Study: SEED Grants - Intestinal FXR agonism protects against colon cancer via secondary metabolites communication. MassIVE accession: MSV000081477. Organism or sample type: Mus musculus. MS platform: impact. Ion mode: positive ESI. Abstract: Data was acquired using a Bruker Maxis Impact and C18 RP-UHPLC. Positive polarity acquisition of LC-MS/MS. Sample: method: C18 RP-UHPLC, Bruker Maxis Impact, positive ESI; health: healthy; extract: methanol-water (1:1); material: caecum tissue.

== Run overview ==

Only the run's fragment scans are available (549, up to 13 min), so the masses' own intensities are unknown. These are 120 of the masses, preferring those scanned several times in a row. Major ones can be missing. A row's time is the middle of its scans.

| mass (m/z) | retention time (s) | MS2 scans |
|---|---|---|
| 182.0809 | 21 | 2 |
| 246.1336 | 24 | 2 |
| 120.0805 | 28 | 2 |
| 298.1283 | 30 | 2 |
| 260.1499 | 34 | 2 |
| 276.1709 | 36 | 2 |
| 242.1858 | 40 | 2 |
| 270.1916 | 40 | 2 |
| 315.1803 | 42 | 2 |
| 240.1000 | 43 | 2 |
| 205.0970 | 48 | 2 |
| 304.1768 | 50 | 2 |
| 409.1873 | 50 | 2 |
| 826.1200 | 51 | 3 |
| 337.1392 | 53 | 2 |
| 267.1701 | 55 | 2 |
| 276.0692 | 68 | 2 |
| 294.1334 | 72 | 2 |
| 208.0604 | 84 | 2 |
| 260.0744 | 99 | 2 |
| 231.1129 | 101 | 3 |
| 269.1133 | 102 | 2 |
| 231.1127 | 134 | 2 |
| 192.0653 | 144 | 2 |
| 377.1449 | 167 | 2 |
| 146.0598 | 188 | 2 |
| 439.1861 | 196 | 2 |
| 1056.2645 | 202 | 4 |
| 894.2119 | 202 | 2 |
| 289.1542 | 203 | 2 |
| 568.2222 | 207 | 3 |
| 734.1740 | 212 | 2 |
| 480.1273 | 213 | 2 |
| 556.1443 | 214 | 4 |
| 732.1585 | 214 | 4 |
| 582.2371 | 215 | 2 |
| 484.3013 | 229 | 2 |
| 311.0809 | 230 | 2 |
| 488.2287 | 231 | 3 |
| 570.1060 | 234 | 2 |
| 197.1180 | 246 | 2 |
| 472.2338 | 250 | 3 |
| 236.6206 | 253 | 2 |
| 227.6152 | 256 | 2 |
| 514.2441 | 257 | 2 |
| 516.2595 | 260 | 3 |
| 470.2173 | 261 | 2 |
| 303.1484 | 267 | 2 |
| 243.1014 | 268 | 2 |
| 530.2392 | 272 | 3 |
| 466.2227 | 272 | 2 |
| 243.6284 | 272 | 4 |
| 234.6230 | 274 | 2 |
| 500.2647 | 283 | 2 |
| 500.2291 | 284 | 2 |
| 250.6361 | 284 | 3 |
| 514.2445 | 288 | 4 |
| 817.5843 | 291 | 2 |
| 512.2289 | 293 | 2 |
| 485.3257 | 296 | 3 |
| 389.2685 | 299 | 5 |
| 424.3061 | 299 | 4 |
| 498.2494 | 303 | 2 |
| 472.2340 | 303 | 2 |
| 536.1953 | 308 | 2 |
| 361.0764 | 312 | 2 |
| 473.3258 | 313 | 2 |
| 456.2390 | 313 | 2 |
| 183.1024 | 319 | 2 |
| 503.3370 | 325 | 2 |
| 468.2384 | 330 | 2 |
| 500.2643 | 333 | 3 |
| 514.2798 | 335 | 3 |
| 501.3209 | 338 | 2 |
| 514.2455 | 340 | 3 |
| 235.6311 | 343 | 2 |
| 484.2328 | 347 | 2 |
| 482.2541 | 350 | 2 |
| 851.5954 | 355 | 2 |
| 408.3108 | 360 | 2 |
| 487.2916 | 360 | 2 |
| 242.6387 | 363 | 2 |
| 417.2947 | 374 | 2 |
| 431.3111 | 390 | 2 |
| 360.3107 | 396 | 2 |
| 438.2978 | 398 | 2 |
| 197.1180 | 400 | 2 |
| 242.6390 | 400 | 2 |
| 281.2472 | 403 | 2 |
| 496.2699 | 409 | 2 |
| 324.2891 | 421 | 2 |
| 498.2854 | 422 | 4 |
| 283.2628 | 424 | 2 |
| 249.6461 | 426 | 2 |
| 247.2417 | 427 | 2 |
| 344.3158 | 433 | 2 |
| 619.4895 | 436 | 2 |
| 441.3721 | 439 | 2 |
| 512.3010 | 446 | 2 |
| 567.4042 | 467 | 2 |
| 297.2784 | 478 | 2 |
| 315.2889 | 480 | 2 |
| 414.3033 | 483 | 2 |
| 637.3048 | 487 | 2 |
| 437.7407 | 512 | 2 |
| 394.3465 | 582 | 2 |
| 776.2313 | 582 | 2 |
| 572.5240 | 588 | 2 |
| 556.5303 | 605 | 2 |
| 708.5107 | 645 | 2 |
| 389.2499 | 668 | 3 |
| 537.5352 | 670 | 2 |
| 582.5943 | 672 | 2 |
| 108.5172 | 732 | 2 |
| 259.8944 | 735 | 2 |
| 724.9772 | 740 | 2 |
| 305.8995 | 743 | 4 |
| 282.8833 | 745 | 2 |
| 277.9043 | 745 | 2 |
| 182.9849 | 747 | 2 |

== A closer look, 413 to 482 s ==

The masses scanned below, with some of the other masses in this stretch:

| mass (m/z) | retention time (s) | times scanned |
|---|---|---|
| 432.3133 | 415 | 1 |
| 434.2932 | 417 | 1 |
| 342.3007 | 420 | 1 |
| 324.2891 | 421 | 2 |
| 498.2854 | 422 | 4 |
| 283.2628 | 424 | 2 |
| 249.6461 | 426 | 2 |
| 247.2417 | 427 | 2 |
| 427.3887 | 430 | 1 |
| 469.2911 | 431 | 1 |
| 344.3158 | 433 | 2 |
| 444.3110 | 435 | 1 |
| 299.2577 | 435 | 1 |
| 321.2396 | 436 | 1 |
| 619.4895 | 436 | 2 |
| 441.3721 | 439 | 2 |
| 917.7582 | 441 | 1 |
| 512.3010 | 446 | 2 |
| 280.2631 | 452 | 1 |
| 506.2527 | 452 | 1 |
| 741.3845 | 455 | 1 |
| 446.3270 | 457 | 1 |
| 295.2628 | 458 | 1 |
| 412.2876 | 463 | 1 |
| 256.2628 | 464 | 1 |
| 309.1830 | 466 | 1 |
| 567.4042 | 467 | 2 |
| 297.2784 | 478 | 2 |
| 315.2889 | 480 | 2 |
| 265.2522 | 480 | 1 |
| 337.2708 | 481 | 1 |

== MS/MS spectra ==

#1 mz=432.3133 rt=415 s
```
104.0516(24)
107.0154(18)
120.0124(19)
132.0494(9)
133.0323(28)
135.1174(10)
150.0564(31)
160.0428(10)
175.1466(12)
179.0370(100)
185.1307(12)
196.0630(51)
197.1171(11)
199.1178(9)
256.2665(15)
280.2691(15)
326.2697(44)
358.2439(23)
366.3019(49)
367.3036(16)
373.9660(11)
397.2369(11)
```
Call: The ion is C23H46NO4S+. A better scan would help confirm this. Confidence 0.94.
Annotated peaks: 107.0154 C3H7O2S+; 133.0323 C5H9O2S+; 135.1174 C10H15+; 160.0428 C6H10NO2S+; 179.0370 C6H11O4S+; 196.0630 C6H14NO4S+; 197.1171 C11H17O3+; 326.2697 C19H36NO3+

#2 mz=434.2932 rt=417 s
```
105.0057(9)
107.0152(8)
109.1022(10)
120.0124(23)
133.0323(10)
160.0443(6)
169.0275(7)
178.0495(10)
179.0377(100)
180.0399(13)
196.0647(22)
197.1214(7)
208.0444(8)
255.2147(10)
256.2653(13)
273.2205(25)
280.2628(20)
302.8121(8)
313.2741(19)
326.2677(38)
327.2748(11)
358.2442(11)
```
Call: Ion C22H44NO5S+, likely [M+H]+ of C22H43NO5S; structure open. A better scan would help confirm this. Confidence 0.73.
Ranked candidates for C22H43NO5S [M+H]+: CCCCCCCCCCCCCCCC(=O)NC(CSCC(O)CO)C(=O)O, p=28%; CCCCCCCCCCCCCCCC(=O)NC(CSC(C)C(O)O)C(=O)O, p=7%; 4-ethylsulfonyl-2-(hexadecanoylamino)butanoic acid, CCCCCCCCCCCCCCCC(=O)NC(CCS(=O)(=O)CC)C(=O)O, p=4%; other, p=61%
Annotated peaks: 107.0152 C3H7O2S+; 133.0323 C5H9O2S+; 179.0377 C6H11O4S+; 273.2205 C19H29O+; 280.2628 C18H34NO+; 313.2741 C19H37O3+; 326.2677 C19H36NO3+

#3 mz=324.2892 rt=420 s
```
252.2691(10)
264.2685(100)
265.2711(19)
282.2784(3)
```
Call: Probably Cer 20:1;O2, C20H39NO3, as [M+H-H2O]+. Confidence 0.74.
Annotated peaks: 264.2685 C18H34N+ (C2H4O2 lost)

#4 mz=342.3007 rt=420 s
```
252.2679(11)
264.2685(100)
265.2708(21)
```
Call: Ion formula probably C20H40NO3+. Another ion of the same compound would help confirm this. Confidence 0.88.
Annotated peaks: 252.2679 C17H34N+ (C3H6O3 lost); 264.2685 C18H34N+ (C2H6O3 lost)

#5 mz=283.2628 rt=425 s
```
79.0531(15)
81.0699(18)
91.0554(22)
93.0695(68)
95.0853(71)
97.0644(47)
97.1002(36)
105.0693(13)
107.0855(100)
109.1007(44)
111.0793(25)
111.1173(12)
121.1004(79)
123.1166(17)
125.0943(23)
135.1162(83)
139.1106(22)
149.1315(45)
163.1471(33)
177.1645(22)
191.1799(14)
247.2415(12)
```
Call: Ion C18H35O2+, likely [M+H]+ of C18H34O2; structure open. Confidence 0.87. Likely class: Fatty Acyls.
Annotated peaks: 79.0531 C6H7+; 81.0699 C6H9+; 93.0695 C7H9+; 95.0853 C7H11+; 97.0644 C6H9O+; 97.1002 C7H13+; 105.0693 C8H9+; 107.0855 C8H11+; 109.1007 C8H13+; 111.0793 C7H11O+; 111.1173 C8H15+; 121.1004 C9H13+; 123.1166 C9H15+; 135.1162 C10H15+; 139.1106 C9H15O+; 149.1315 C11H17+; 247.2415 C18H31+ (2 H2O lost)

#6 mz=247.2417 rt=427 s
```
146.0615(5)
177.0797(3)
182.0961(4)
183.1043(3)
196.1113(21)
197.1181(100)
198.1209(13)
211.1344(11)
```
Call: Ion formula probably C18H31+. Another ion of the same compound would help confirm this. Much of the strong signal is not assigned to this ion.

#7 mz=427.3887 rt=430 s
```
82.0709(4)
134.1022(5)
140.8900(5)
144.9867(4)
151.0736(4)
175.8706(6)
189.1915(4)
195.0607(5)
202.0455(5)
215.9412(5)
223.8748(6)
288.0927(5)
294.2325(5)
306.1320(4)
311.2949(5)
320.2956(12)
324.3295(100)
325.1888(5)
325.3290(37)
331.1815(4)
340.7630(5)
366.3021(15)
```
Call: The ion is C25H51N2O3+. A better scan would help confirm this. Much of the strong signal is not assigned to this ion.

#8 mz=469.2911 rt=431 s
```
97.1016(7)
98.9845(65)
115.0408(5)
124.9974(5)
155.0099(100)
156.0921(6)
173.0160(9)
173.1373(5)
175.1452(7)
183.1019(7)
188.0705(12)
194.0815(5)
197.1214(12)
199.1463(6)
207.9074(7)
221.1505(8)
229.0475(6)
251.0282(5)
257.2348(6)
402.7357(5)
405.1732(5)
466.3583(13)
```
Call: Ion formula probably C22H46O8P+. A better scan would help confirm this. Confidence 0.70.
Annotated peaks: 97.1016 C7H13+; 98.9845 H4O4P+; 155.0099 C3H8O5P+; 183.1019 C10H15O3+; 229.0475 C6H14O7P+

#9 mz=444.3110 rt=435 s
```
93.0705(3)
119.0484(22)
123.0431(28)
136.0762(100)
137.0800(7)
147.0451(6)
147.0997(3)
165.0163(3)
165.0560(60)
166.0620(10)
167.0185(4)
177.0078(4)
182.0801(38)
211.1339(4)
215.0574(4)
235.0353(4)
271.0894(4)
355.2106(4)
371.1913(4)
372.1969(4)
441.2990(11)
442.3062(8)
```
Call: Ion C27H42NO4+, likely [M+H]+ of C27H41NO4; structure open. A better scan would help confirm this. Confidence 0.83.
Annotated peaks: 119.0484 C8H7O+; 123.0431 C7H7O2+; 136.0762 C8H10NO+; 165.0560 C12H7N+•; 182.0801 C9H12NO3+

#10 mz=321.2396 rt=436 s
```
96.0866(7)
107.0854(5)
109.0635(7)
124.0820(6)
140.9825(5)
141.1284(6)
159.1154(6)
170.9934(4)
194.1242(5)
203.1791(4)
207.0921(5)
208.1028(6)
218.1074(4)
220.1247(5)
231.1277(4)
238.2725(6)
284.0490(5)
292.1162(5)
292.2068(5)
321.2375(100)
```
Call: The ion is C18H34NaO3+. Another ion of the same compound would help confirm this.

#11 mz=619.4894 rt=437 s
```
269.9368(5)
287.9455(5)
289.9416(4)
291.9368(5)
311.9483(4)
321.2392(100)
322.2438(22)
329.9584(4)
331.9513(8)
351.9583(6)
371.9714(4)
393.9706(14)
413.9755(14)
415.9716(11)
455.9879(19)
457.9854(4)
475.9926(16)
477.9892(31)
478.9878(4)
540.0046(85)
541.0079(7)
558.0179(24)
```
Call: The ion is C36H68NaO6+. Much of the strong signal is not assigned to this ion.

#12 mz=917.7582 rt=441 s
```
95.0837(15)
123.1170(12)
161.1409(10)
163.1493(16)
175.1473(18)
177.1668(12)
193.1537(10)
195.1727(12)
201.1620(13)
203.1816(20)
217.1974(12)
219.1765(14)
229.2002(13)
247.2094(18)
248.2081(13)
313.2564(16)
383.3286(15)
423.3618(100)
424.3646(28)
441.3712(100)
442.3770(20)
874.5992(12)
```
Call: Ion formula probably C60H101O6+.

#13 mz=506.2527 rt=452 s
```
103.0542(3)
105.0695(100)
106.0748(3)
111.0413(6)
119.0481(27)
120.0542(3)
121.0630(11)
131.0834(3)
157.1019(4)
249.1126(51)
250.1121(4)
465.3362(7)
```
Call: [M+NH4]+ of C30H32O6; a weak lead is Cc1ccc(C2OCC(C3OC(c4ccc(C)cc4)OC4COC(c5ccc(C)cc5)OC43)O2)cc1 or something close to it. Confidence 0.51.
Ranked candidates for C30H32O6 [M+NH4]+: Cc1ccc(C2OCC(C3OC(c4ccc(C)cc4)OC4COC(c5ccc(C)cc5)OC43)O2)cc1, p=19%; other, p=81%
Annotated peaks: 105.0695 C8H9+; 119.0481 C8H7O+; 249.1126 C14H17O4+

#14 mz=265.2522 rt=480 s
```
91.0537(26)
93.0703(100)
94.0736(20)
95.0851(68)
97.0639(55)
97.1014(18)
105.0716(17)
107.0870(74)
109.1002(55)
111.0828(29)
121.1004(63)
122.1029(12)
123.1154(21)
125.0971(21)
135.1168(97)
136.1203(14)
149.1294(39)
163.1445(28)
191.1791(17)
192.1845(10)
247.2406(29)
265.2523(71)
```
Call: The ion is C18H33O+. Confidence 1.00.
Annotated peaks: 91.0537 C7H7+; 93.0703 C7H9+; 95.0851 C7H11+; 97.0639 C6H9O+; 97.1014 C7H13+; 109.1002 C8H13+; 121.1004 C9H13+; 135.1168 C10H15+; 191.1791 C14H23+ (C4H10O lost); 247.2406 C18H31+ (H2O lost); 265.2523 C18H33O+ precursor

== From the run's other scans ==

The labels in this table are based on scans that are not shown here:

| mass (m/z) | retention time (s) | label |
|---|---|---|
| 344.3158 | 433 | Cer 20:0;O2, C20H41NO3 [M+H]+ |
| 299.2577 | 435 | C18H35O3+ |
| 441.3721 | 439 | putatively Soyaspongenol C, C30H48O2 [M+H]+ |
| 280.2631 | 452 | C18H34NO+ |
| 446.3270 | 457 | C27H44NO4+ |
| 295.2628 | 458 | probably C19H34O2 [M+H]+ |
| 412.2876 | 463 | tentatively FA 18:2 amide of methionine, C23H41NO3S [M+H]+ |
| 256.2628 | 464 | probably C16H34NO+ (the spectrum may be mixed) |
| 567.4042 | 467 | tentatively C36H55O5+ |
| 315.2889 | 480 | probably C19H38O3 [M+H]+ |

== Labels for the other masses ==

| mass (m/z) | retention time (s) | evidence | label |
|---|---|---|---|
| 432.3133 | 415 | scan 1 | probably C23H46NO4S+ |
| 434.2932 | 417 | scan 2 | probably C22H43NO5S [M+H]+ |
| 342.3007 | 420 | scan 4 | tentatively C20H40NO3+ |
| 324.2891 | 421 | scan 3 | likely Cer 20:1;O2, C20H39NO3 [M+H-H2O]+ |
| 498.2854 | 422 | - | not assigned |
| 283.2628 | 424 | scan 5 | probably C18H34O2 [M+H]+ |
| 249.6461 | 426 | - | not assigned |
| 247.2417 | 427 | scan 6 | tentatively C18H31+ (the spectrum may be mixed) |
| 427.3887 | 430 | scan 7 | probably C25H51N2O3+ (the spectrum may be mixed) |
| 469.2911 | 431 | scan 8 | tentatively C22H46O8P+ |
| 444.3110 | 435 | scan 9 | probably C27H41NO4 [M+H]+ |
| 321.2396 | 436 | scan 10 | probably C18H34NaO3+ |
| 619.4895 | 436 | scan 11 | probably C36H68NaO6+ (the spectrum may be mixed) |
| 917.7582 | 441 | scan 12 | tentatively C60H101O6+ |
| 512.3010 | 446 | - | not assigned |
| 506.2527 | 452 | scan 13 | tentatively Cc1ccc(C2OCC(C3OC(c4ccc(C)cc4)OC4COC(c5ccc(C)cc5)OC43)O2)cc1 or an isomer, C30H32O6 [M+NH4]+, usually a lab contaminant |
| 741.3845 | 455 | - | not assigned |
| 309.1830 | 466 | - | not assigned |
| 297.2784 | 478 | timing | probably [M+H-H2O]+ of the molecule that gives 315.2889 (C19H38O3) |
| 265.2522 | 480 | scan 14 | C18H33O+ |
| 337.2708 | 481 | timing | probably [M+Na]+ of the molecule that gives 315.2889 (C19H38O3) |

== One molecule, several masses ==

- At 480 s, 3 masses probably come from one molecule, C19H38O3: 315.2889 [M+H]+, 337.2708 [M+Na]+ and 297.2784 [M+H-H2O]+.